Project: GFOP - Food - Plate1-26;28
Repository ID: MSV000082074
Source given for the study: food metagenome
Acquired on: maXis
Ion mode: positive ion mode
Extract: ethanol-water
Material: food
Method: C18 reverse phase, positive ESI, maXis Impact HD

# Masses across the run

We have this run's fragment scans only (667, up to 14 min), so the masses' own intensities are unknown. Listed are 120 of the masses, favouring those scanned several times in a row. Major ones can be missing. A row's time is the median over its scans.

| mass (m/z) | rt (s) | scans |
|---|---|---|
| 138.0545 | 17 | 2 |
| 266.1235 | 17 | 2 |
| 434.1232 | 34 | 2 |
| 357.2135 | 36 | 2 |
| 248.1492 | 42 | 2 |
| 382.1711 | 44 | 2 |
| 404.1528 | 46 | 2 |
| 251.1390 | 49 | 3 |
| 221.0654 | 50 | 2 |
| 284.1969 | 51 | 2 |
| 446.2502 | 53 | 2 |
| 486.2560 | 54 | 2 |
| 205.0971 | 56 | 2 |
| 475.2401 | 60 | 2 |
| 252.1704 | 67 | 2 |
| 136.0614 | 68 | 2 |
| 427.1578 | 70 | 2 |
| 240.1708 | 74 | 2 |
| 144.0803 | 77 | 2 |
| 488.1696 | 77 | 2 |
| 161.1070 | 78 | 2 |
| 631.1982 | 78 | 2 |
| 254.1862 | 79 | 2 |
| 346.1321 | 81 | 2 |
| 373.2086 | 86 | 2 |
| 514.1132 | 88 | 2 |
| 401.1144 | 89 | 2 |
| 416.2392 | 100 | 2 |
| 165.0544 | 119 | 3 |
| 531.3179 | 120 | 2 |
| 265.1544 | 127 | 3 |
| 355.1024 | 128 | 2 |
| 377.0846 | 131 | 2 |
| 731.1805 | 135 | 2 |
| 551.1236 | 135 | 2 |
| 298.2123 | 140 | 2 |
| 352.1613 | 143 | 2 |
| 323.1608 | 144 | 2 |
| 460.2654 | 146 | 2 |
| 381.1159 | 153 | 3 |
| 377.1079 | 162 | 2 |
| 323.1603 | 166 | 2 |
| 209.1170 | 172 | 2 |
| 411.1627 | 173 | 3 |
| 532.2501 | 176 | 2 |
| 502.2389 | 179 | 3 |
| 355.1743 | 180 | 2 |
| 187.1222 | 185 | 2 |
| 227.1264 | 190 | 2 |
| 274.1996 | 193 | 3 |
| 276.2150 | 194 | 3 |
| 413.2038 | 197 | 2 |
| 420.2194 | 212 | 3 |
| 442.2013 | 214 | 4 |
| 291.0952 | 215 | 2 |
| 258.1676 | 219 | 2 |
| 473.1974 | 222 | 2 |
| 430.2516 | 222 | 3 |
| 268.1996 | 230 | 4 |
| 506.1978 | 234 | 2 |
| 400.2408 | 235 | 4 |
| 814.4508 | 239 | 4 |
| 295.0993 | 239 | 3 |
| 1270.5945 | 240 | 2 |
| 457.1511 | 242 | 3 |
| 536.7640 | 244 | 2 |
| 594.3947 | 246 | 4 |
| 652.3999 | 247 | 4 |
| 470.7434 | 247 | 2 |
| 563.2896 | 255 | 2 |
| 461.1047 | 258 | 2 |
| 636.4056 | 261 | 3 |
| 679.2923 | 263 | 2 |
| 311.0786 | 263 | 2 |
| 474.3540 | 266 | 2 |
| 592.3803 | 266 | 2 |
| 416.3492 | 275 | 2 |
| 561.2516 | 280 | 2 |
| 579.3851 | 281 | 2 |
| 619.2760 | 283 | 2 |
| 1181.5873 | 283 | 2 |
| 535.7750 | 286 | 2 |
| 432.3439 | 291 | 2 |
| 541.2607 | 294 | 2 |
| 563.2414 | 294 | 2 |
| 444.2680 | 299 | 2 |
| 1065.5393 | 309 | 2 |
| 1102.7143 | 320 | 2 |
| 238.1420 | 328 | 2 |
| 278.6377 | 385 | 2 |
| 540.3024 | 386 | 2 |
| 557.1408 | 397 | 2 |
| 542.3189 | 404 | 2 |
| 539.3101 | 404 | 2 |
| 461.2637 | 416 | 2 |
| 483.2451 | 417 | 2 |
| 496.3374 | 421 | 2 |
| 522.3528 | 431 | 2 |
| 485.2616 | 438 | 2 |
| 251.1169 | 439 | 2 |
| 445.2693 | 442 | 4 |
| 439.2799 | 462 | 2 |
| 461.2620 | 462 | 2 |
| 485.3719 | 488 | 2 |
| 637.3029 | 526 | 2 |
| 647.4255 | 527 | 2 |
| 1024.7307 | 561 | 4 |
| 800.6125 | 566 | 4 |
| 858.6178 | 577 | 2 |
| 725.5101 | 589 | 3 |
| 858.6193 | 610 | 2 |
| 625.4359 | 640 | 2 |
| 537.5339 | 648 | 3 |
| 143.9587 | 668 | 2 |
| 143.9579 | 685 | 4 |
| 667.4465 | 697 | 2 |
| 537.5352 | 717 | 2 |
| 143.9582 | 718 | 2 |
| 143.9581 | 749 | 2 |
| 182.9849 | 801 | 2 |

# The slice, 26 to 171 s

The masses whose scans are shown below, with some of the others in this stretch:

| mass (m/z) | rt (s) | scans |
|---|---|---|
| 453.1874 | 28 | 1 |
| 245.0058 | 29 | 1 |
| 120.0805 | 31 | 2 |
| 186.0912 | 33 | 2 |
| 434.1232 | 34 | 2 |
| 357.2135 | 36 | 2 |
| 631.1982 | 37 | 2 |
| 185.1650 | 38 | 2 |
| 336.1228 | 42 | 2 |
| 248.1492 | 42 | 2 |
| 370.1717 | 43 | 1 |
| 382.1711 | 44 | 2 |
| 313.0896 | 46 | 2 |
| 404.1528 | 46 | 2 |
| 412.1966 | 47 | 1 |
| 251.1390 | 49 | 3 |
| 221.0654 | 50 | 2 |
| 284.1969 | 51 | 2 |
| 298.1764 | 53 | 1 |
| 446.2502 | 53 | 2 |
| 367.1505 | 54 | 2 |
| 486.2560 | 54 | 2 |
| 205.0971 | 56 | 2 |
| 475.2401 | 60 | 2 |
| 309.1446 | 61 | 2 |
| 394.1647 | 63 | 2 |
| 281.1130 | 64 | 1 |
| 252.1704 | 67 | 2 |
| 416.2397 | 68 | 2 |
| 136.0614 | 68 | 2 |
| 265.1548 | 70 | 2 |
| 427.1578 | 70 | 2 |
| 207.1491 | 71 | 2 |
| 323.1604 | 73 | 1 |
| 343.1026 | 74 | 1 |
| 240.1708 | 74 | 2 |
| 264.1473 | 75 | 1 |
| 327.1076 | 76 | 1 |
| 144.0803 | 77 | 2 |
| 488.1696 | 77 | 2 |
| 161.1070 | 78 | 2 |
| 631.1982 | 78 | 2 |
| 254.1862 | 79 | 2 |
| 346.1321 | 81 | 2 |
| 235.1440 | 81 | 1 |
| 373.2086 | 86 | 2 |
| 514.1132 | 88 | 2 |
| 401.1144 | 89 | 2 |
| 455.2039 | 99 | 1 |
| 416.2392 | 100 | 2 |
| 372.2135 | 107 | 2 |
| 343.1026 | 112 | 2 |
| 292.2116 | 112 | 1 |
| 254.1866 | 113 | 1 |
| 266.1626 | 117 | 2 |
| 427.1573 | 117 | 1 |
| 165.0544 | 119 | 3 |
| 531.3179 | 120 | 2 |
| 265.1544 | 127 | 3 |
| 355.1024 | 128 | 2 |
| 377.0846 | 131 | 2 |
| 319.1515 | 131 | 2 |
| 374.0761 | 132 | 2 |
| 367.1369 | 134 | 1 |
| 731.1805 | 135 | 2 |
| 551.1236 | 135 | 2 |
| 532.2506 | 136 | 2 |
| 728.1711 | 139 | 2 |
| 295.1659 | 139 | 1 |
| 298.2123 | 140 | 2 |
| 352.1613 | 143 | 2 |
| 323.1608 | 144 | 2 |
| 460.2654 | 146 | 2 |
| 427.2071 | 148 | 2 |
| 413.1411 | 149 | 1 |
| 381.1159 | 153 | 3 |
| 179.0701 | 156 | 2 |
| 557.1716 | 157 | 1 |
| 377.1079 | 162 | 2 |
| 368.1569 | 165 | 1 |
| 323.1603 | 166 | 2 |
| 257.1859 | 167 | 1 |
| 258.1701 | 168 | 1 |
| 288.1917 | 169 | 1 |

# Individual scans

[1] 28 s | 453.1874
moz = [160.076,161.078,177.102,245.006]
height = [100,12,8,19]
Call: Candidate ion formulas, none certain: C22H30KN4O4+, score 0.71. Top candidate: [M+K]+ of C22H30N4O4. Assuming C22H30KN4O4+: peaks explained: 245.006 C8H6KN4O3+, 160.076 C10H10NO+.

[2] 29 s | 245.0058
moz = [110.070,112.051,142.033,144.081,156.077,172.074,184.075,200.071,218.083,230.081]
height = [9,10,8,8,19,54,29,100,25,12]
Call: No annotation.

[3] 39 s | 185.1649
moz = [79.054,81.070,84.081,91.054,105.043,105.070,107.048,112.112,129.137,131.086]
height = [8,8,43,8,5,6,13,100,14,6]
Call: Ion formula probably C10H21N2O+. Estimated probability 0.86.
Peak assignments:
  79.054 = C6H7+
  81.070 = C6H9+
  84.081 = C5H10N+
  91.054 = C7H7+
  112.112 = C7H14N+ loss of C3H7NO
  129.137 = C7H17N2+ loss of C3H4O

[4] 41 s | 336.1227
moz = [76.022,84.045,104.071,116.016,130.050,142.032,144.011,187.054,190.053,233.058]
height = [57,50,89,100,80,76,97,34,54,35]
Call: [M+H]+ of C12H21N3O6S; probably Glutathione ethyl ester, CCOC(=O)CNC(=O)C(CS)NC(=O)CCC(N)C(=O)O or a near isomer. Estimated probability 0.77.
Peak assignments:
  76.022 = C2H6NS+
  84.045 = C4H6NO+
  104.071 = C4H10NO2+
  116.016 = C4H6NOS+
  130.050 = C5H8NO3+
  142.032 = C6H8NOS+
  144.011 = C5H6NO2S+
  187.054 = C7H11N2O2S+
  190.053 = C7H12NO3S+
  233.058 = C8H13N2O4S+

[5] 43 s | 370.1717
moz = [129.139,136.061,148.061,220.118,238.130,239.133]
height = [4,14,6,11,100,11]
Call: Tentatively CC(C)(O)C(O)CNc1ncnc2c1ncn2C1OC(CO)C(O)C1O or a related isomer (C15H23N5O6, [M+H]+). Estimated probability 0.52. Likely class: Purine nucleosides.
Peak assignments:
  129.139 = C7H17N2+
  238.130 = C10H16N5O2+
Possible structures for C15H23N5O6 [M+H]+ (probability):
  CC(C)(O)C(O)CNc1ncnc2c1ncn2C1OC(CO)C(O)C1O 0.18
  OCC(CO)CCNc1ncnc2c1ncn2C1OC(CO)C(O)C1O (in silico) 0.07
  CC(O)(CO)CCNc1ncnc2c1ncn2C1OC(CO)C(O)C1O (in silico) 0.04
  none of these 0.71

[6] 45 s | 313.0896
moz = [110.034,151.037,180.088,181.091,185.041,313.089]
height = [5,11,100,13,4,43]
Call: Ion formula probably C12H18NaO8+. A better scan would help confirm this. Much of the strong signal is not assigned to this ion.

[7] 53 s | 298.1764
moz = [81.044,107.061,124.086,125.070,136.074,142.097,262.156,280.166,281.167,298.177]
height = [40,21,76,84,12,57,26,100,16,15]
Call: C14H24N3O4+; most likely C14H23N3O4 as [M+H]+. No structure assigned. Estimated probability 0.73.
Peak assignments:
  81.044 = C4H5N2+
  107.061 = C6H7N2+
  124.086 = C6H10N3+
  125.070 = C6H9N2O+
  136.074 = C8H10NO+
  142.097 = C6H12N3O+
  262.156 = C14H20N3O2+ loss of 2 H2O
  280.166 = C14H22N3O3+ loss of H2O
  298.177 = precursor

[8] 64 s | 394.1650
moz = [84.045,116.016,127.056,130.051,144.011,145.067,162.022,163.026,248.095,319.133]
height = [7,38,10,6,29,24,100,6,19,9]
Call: C15H28N3O7S+; most likely C15H27N3O7S as [M+H]+. No structure assigned. Estimated probability 0.99. Likely class: Carboxylic acids and derivatives.
Peak assignments:
  84.045 = C4H6NO+
  116.016 = C4H6NOS+
  127.056 = C7H11S+
  130.051 = C5H8NO3+
  144.011 = C5H6NO2S+
  145.067 = C7H13OS+
  162.022 = C5H8NO3S+
  248.095 = C10H18NO4S+
  319.133 = C13H23N2O5S+ loss of C2H5NO2
Possible structures for C15H27N3O7S [M+H]+ (probability):
  NC(CCC(=O)NC(CSCCCCCO)C(=O)NCC(=O)O)C(=O)O 0.09
  CC(C)(CCO)SCC(NC(=O)CCC(N)C(=O)O)C(=O)NCC(=O)O 0.09
  CCCC(O)CSCC(NC(=O)CCC(N)C(=O)O)C(=O)NCC(=O)O 0.05
  none of these 0.77

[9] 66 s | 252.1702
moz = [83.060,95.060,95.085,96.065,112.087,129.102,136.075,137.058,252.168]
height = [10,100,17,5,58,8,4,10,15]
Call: Candidate ion formulas, none certain: C13H22N3O2+, score 0.61. Top candidate: [M+H]+ of C13H21N3O2. Assuming C13H22N3O2+: assigned product ions: 137.058 C8H9O2+, 136.075 C8H10NO+, 129.102 C6H13N2O+, 112.087 C5H10N3+, 95.085 C7H11+, 95.060 C5H7N2+, 83.060 C4H7N2+.

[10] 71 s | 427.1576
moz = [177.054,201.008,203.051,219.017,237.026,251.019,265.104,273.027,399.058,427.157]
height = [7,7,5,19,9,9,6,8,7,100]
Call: Mass differences fit C6H10O5 to 265.104.

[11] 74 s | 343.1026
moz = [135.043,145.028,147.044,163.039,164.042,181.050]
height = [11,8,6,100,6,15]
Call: Tentatively Caffeic acid hexoside, O=C(C=Cc1ccc(O)c(O)c1)OC1OC(CO)C(O)C(O)C1O or a related isomer (C15H18O9, [M+H]+). Estimated probability 0.51. Likely class: Cinnamic acids and derivatives.
Peak assignments:
  135.043 = C8H7O2+
  145.028 = C9H5O2+
  147.044 = C9H7O2+
  163.039 = C9H7O3+
  181.050 = C9H9O4+

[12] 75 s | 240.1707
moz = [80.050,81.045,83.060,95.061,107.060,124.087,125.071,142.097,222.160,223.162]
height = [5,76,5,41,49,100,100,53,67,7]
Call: [M+H]+ of C12H21N3O2, probably CCCCCC(=O)NC(CO)Cc1cnc[nH]1. Estimated probability 0.73. Likely class: Fatty Acyls.
Peak assignments:
  80.050 = C5H6N+
  81.045 = C4H5N2+ (*Cc1cnc[nH]1)
  83.060 = C4H7N2+ (*Cc1cnc[nH]1)
  95.061 = C5H7N2+
  107.060 = C6H7N2+
  124.087 = C6H10N3+
  125.071 = C6H9N2O+ (*C(CO)Cc1cnc[nH]1)
  142.097 = C6H12N3O+ (*NC(CO)Cc1cnc[nH]1)
  222.160 = C12H20N3O+ loss of H2O
Possible structures for C12H21N3O2 [M+H]+ (probability):
  CCCCCC(=O)NC(CO)Cc1cnc[nH]1 0.73
  none of these 0.27

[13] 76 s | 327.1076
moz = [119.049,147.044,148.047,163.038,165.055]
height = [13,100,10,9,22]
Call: [M+H]+ of C15H18O8; probably Coumaroyl Hexoside, O=C(C=Cc1ccc(O)cc1)OC1OC(CO)C(O)C(O)C1O or a near isomer. Estimated probability 0.80. Likely class: Cinnamic acids and derivatives.
Peak assignments:
  119.049 = C8H7O+
  147.044 = C9H7O2+
  163.038 = C9H7O3+
  165.055 = C9H9O3+
Possible structures for C15H18O8 [M+H]+ (probability):
  Coumaroyl Hexoside, O=C(C=Cc1ccc(O)cc1)OC1OC(CO)C(O)C(O)C1O 0.16
  O=C(O)C=Cc1ccc(OC2OC(CO)C(O)C(O)C2O)cc1 0.07
  O=C(C=Cc1ccccc1O)OC1OC(CO)C(O)C(O)C1O 0.04
  O=C(C=Cc1ccc(O)cc1)OCC1OC(O)C(O)C(O)C1O 0.03
  O=c1ccc2c(o1)CC(OC1OC(CO)C(O)C(O)C1O)C=C2 0.03
  none of these 0.67

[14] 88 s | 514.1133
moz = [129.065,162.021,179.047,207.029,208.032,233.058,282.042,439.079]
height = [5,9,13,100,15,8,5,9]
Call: Ion formula probably C20H24N3O11S+. Estimated probability 0.66. Likely class: Carboxylic acids and derivatives.
Peak assignments:
  129.065 = C5H9N2O2+
  162.021 = C5H8NO3S+
  439.079 = C18H19N2O9S+ loss of C2H5NO2

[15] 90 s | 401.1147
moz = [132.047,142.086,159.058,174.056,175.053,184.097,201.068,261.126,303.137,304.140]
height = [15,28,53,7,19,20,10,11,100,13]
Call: [M+H]+ of C13H25N2O8PS; best candidate, uncertain: S-acetylphosphopantotheine, CC(=O)SCCNC(=O)CCNC(=O)C(O)C(C)(C)COP(=O)(O)O. Estimated probability 0.68. Likely class: Carboxylic acids and derivatives.
Peak assignments:
  132.047 = C5H10NOS+
  142.086 = C7H12NO2+
  174.056 = C7H12NO2S+
  175.053 = C6H11N2O2S+
  184.097 = C9H14NO3+
  303.137 = C13H23N2O4S+ loss of H3PO4
Possible structures for C13H25N2O8PS [M+H]+ (probability):
  S-acetylphosphopantotheine, CC(=O)SCCNC(=O)CCNC(=O)C(O)C(C)(C)COP(=O)(O)O 0.68
  none of these 0.32

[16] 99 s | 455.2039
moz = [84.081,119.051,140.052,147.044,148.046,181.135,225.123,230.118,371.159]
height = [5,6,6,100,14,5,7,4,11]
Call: C21H31N2O9+; most likely C21H30N2O9 as [M+H]+. No structure assigned. Estimated probability 0.87.
Peak assignments:
  84.081 = C5H10N+
  147.044 = C9H7O2+
  225.123 = C11H17N2O3+
  230.118 = C14H16NO2+
  371.159 = C20H23N2O5+

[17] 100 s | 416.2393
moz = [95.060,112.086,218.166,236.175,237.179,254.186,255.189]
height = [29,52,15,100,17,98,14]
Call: C19H34N3O7+; most likely C19H33N3O7 as [M+H]+. No structure assigned. Estimated probability 0.81.
Peak assignments:
  95.060 = C5H7N2+
  112.086 = C5H10N3+
  236.175 = C13H22N3O+
  254.186 = C13H24N3O2+

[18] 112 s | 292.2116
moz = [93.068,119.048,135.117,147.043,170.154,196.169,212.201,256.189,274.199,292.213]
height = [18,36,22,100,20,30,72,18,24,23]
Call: Mass differences fit H2O to 274.199, 2 H2O to 256.189. Fragments with one fitting formula: 135.117 C10H15+.

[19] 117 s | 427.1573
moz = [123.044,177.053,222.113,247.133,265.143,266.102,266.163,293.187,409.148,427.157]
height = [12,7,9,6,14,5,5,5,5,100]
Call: Mass differences fit H2O to 409.148.

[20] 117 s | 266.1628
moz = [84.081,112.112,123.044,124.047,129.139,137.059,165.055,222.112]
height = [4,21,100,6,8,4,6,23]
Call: Fragments with one fitting formula: 129.139 C7H17N2+, 112.112 C7H14N+.

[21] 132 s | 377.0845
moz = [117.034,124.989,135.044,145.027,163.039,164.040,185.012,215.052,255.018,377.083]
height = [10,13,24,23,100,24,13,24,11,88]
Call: Chlorogenic Acid, O=C(C=Cc1ccc(O)c(O)c1)OC1CC(O)(C(=O)O)CC(O)C1O or a close isomer (C16H18O9, [M+Na]+). Estimated probability 0.96.
Peak assignments:
  117.034 = C8H5O+
  135.044 = C8H7O2+
  163.039 = C9H7O3+
  377.083 = precursor
Possible structures for C16H18O9 [M+Na]+ (probability):
  Chlorogenic Acid, O=C(C=Cc1ccc(O)c(O)c1)OC1CC(O)(C(=O)O)CC(O)C1O 0.47
  Cryptochlorogenic acid, O=C(C=Cc1ccc(O)c(O)c1)OC1C(O)CC(O)(C(=O)O)CC1O 0.13
  1-Caffeoylquinic acid, O=C(C=Cc1ccc(O)c(O)c1)OC1(C(=O)O)CC(O)C(O)C(O)C1 0.05
  none of these 0.35

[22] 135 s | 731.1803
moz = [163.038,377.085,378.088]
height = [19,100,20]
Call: Elutes with scan 21, and together they fit one molecule, C16H18O9, as [M+Na]+ there and [2M+Na]+ here. That would make the ion C32H36NaO18+.
Peak assignments:
  163.038 = C9H7O3+

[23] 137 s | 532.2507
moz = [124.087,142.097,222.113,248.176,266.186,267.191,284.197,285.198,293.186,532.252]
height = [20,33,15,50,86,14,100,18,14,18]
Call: Ion formula probably C23H38N3O11+. Estimated probability 0.60.
Peak assignments:
  124.087 = C6H10N3+
  142.097 = C6H12N3O+
  222.113 = C12H16NO3+
  248.176 = C14H22N3O+
  532.252 = precursor

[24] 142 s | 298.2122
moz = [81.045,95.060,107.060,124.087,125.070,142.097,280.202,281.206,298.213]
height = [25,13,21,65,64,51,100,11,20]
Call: Ion formula probably C15H28N3O3+. Estimated probability 0.79.
Peak assignments:
  81.045 = C4H5N2+
  95.060 = C5H7N2+
  107.060 = C6H7N2+
  124.087 = C6H10N3+
  125.070 = C6H9N2O+
  142.097 = C6H12N3O+
  280.202 = C15H26N3O2+ loss of H2O
  298.213 = precursor

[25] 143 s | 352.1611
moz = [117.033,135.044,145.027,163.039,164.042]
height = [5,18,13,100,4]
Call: Unassigned.

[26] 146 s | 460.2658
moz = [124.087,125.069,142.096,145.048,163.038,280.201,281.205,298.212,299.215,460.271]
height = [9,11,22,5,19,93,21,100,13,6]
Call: C21H38N3O8+; most likely C21H37N3O8 as [M+H]+. No structure assigned. Estimated probability 0.73.
Peak assignments:
  124.087 = C6H10N3+
  125.069 = C6H9N2O+
  142.096 = C6H12N3O+
  163.038 = C9H7O3+
  280.201 = C15H26N3O2+
  298.212 = C15H28N3O3+

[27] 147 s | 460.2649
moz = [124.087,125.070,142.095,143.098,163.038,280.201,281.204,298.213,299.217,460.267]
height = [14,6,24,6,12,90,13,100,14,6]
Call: C21H38N3O8+; most likely C21H37N3O8 as [M+H]+. No structure assigned. Estimated probability 0.73.
Peak assignments:
  124.087 = C6H10N3+
  125.070 = C6H9N2O+
  142.095 = C6H12N3O+
  163.038 = C9H7O3+
  280.201 = C15H26N3O2+
  460.267 = precursor

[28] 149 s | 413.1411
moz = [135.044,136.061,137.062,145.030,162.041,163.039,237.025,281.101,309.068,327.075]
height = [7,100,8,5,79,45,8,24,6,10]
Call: [M+H]+ of C15H20N6O8. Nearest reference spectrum N6-Threonylcarbamoyladenosine, CC(O)C(NC(=O)Nc1ncnc2c1ncn2C1OC(CO)C(O)C1O)C(=O)O; the fit is partial, so an isomer is as likely. Class: Nucleosides, nucleotides, and analogues > Purine nucleosides.
Peak assignments:
  163.039 = C9H7O3+

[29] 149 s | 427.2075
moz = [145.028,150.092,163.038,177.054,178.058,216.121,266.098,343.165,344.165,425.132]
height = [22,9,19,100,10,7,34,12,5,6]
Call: C20H31N2O8+; most likely C20H30N2O8 as [M+H]+. No structure assigned. Estimated probability 0.92. Likely class: Cinnamic acids and derivatives.
Peak assignments:
  145.028 = C9H5O2+
  150.092 = C9H12NO+
  163.038 = C9H7O3+
  177.054 = C10H9O3+
  216.121 = C10H18NO4+
  343.165 = C19H23N2O4+
  344.165 = C16H26NO7+ loss of C4H5NO
Possible structures for C20H30N2O8 [M+H]+ (probability):
  COc1cc(C=CC(=O)NCCCCNCC(=O)C(O)C(O)C(O)CO)ccc1O (in silico) 0.21
  none of these 0.79

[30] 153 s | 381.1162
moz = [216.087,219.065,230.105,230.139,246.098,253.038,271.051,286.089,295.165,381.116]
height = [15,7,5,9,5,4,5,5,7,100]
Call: The ion is C16H22NaO9+. Another ion of the same compound would help confirm this.

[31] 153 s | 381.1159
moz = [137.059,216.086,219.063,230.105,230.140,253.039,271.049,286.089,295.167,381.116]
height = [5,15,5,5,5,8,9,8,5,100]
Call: The ion is C16H22NaO9+. Another ion of the same compound would help confirm this.

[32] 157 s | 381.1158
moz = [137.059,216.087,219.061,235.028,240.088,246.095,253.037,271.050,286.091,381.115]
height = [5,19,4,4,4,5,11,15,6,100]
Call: Ion formula probably C16H22NaO9+. Another ion of the same compound would help confirm this.

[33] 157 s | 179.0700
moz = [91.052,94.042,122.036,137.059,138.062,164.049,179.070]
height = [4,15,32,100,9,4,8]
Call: The ion is C10H11O3+. Estimated probability 1.00.
Peak assignments:
  91.052 = C7H7+ loss of C3H4O3
  137.059 = C8H9O2+ loss of C2H2O
  179.070 = precursor

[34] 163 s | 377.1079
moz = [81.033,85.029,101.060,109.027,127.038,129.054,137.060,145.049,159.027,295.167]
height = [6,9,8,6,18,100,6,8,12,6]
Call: Tentatively Furaneol 4-(6-malonylglucoside), CC1=C(OC2OC(COC(=O)CC(=O)O)C(O)C(O)C2O)C(=O)C(C)O1 or a related isomer (C15H20O11, [M+H]+). Estimated probability 0.53.
Peak assignments:
  81.033 = C5H5O+
  85.029 = C4H5O2+
  101.060 = C5H9O2+
  109.027 = C6H5O2+
  127.038 = C6H7O3+
  129.054 = C6H9O3+
  137.060 = C8H9O2+
  145.049 = C6H9O4+
  159.027 = C6H7O5+

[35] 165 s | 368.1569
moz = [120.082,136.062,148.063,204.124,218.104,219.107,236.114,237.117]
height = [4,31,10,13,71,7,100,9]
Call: C15H22N5O6+; most likely C15H21N5O6 as [M+H]+. No structure assigned. Estimated probability 0.98. Likely class: Purine nucleosides.
Peak assignments:
  236.114 = C10H14N5O2+
Possible structures for C15H21N5O6 [M+H]+ (probability):
  O=C(O)CCCCNc1ncnc2c1ncn2C1OC(CO)C(O)C1O 0.22
  CC(CCNc1ncnc2c1ncn2C1OC(CO)C(O)C1O)C(=O)O (in silico) 0.16
  none of these 0.62

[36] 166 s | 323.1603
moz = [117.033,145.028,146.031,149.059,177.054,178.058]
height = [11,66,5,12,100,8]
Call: C16H23N2O5+; most likely C16H22N2O5 as [M+H]+. No structure assigned. Estimated probability 1.00. Likely class: Cinnamic acids and derivatives.
Peak assignments:
  117.033 = C8H5O+
  145.028 = C9H5O2+
  149.059 = C9H9O2+
  177.054 = C10H9O3+
Possible structures for C16H22N2O5 [M+H]+ (probability):
  Feruloyl lysine, COc1cc(C=CC(=O)NCCCCC(N)C(=O)O)ccc1O (in silico) 0.12
  COc1cc(C=CC(=O)NC(CCCCN)C(=O)O)ccc1O (in silico) 0.03
  none of these 0.85

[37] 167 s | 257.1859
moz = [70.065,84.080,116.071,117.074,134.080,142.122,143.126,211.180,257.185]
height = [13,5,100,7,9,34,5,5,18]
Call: C13H25N2O3+; most likely C13H24N2O3 as [M+H]+. No structure assigned. Estimated probability 0.95. Likely class: Carboxylic acids and derivatives.
Peak assignments:
  70.065 = C4H8N+
  84.080 = C5H10N+
  116.071 = C5H10NO2+
  134.080 = C5H12NO3+
  142.122 = C8H16NO+
  211.180 = C12H23N2O+ loss of CH2O2
  257.185 = precursor
Possible structures for C13H24N2O3 [M+H]+ (probability):
  NCCCCCCCC(=O)N1CCCC1C(=O)O (in silico) 0.22
  none of these 0.78

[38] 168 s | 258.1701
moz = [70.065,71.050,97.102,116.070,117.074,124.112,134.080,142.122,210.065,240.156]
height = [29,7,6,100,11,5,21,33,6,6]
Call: C13H24NO4+; most likely C13H23NO4 as [M+H]+. No structure assigned. Estimated probability 0.75. Likely class: Carboxylic acids and derivatives.
Peak assignments:
  70.065 = C4H8N+
  71.050 = C4H7O+
  97.102 = C7H13+
  116.070 = C5H10NO2+
  124.112 = C8H14N+
  134.080 = C5H12NO3+
  142.122 = C8H16NO+
  240.156 = C13H22NO3+ loss of H2O
Possible structures for C13H23NO4 [M+H]+ (probability):
  CCCCCC(O)CC(=O)N1CCCC1C(=O)O (in silico) 0.15
  none of these 0.85

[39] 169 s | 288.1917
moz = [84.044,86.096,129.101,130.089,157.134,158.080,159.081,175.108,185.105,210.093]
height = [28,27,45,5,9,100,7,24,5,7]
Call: C13H26N3O4+; most likely C13H25N3O4 as [M+H]+. No structure assigned. Estimated probability 0.97. Likely class: Carboxylic acids and derivatives.
Peak assignments:
  84.044 = C4H6NO+
  86.096 = C5H12N+
  129.101 = C6H13N2O+
  157.134 = C8H17N2O+
  158.080 = C7H12NO3+
  175.108 = C7H15N2O3+
  185.105 = C12H13N2+

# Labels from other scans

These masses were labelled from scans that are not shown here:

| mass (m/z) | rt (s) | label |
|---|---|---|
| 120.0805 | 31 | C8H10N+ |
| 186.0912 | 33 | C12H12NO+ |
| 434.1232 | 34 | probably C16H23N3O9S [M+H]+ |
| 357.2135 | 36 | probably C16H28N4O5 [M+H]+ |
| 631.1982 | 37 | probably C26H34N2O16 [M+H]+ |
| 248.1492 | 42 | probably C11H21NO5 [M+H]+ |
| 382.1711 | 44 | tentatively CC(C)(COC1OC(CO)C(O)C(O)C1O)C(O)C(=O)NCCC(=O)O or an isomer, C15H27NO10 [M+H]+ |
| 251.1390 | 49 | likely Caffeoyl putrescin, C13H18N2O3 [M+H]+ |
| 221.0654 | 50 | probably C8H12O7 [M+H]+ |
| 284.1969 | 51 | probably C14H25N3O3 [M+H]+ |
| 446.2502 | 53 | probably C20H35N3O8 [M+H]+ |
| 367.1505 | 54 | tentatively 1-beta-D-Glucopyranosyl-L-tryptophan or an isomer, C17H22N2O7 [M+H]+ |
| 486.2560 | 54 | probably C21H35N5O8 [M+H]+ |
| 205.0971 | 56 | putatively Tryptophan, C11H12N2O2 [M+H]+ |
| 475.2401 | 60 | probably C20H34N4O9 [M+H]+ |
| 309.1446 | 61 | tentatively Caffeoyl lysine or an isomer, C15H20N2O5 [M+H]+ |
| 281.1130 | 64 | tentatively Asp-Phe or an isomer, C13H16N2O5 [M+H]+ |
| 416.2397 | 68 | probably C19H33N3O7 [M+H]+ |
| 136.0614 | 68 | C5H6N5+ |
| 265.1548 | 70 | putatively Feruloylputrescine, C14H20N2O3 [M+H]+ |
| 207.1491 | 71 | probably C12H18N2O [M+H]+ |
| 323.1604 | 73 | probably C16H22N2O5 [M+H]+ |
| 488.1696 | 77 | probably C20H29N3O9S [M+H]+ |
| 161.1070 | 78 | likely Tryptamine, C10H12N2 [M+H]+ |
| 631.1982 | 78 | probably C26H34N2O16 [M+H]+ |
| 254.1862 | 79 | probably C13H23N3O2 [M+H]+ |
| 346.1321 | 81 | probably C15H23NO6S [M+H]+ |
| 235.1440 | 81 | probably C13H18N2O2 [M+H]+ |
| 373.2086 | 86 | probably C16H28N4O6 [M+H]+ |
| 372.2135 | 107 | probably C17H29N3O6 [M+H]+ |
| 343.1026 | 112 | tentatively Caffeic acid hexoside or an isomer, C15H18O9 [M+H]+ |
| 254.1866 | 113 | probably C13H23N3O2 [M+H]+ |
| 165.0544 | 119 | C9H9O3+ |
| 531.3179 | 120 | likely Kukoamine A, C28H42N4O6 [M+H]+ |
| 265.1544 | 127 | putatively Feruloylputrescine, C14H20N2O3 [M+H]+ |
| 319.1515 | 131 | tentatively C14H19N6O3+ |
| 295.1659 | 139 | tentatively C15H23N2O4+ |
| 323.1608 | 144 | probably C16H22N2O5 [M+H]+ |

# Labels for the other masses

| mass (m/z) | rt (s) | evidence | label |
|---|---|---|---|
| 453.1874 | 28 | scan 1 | no label |
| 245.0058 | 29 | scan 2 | no label |
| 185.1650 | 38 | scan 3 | tentatively C10H21N2O+ |
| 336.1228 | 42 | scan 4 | likely Glutathione ethyl ester or an isomer, C12H21N3O6S [M+H]+ |
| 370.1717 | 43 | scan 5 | tentatively CC(C)(O)C(O)CNc1ncnc2c1ncn2C1OC(CO)C(O)C1O or an isomer, C15H23N5O6 [M+H]+ |
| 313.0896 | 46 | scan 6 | tentatively C12H18NaO8+ (the spectrum may be mixed) |
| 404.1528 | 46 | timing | probably [M+Na]+ of the molecule that gives 382.1711 (C15H27NO10) |
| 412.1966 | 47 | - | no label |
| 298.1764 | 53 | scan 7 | probably C14H23N3O4 [M+H]+ |
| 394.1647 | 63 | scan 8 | probably C15H27N3O7S [M+H]+ |
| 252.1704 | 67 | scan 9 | no label |
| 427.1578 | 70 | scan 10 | no label |
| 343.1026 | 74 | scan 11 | tentatively Caffeic acid hexoside or an isomer, C15H18O9 [M+H]+ |
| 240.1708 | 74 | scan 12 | likely CCCCCC(=O)NC(CO)Cc1cnc[nH]1, C12H21N3O2 [M+H]+ |
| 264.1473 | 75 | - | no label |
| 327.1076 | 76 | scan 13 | likely Coumaroyl Hexoside or an isomer, C15H18O8 [M+H]+ |
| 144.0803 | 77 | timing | probably [M+H-NH3]+ of the molecule that gives 161.1070 (likely Tryptamine) |
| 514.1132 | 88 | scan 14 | tentatively C20H24N3O11S+ |
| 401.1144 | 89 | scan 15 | tentatively S-acetylphosphopantotheine, C13H25N2O8PS [M+H]+ |
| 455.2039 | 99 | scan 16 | probably C21H30N2O9 [M+H]+ |
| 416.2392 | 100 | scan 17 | probably C19H33N3O7 [M+H]+ |
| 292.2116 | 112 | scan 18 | no label |
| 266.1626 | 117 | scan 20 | no label |
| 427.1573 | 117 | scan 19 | no label |
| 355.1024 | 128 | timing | probably [M+H]+ of the molecule that gives 377.0846 (Chlorogenic Acid or an isomer) |
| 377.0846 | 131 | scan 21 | Chlorogenic Acid or an isomer, C16H18O9 [M+Na]+ |
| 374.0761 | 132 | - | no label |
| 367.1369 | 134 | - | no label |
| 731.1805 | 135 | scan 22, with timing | probably [2M+Na]+ of the molecule that gives 377.0846 (Chlorogenic Acid or an isomer) |
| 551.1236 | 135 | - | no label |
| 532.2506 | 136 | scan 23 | tentatively C23H38N3O11+ |
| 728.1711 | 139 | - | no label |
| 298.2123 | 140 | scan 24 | tentatively C15H28N3O3+ |
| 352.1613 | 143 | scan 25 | no label |
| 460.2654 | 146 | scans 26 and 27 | probably C21H37N3O8 [M+H]+ |
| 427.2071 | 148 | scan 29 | probably C20H30N2O8 [M+H]+ |
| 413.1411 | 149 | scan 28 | tentatively N6-Threonylcarbamoyladenosine or an isomer, C15H20N6O8 [M+H]+ |
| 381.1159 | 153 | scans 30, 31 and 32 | probably C16H22NaO9+ |
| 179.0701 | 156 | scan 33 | C10H11O3+ |
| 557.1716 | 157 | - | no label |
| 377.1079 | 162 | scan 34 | tentatively Furaneol 4-(6-malonylglucoside) or an isomer, C15H20O11 [M+H]+ |
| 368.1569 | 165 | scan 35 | probably C15H21N5O6 [M+H]+ |
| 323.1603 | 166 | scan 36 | probably C16H22N2O5 [M+H]+ |
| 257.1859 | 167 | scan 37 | probably C13H24N2O3 [M+H]+ |
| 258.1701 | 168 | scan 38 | probably C13H23NO4 [M+H]+ |
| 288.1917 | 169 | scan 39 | probably C13H25N3O4 [M+H]+ |

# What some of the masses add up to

- At 44 s, 2 masses probably come from one molecule, tentatively CC(C)(COC1OC(CO)C(O)C(O)C1O)C(O)C(=O)NCCC(=O)O or an isomer (C15H27NO10): 382.1711 [M+H]+ and 404.1528 [M+Na]+.
- At 78 s, 2 masses probably come from one molecule, likely Tryptamine (C10H12N2): 161.1070 [M+H]+ and 144.0803 [M+H-NH3]+.
- At 131 s, 3 masses probably come from one molecule, Chlorogenic Acid or an isomer (C16H18O9): 377.0846 [M+Na]+, 355.1024 [M+H]+ and 731.1805 [2M+Na]+.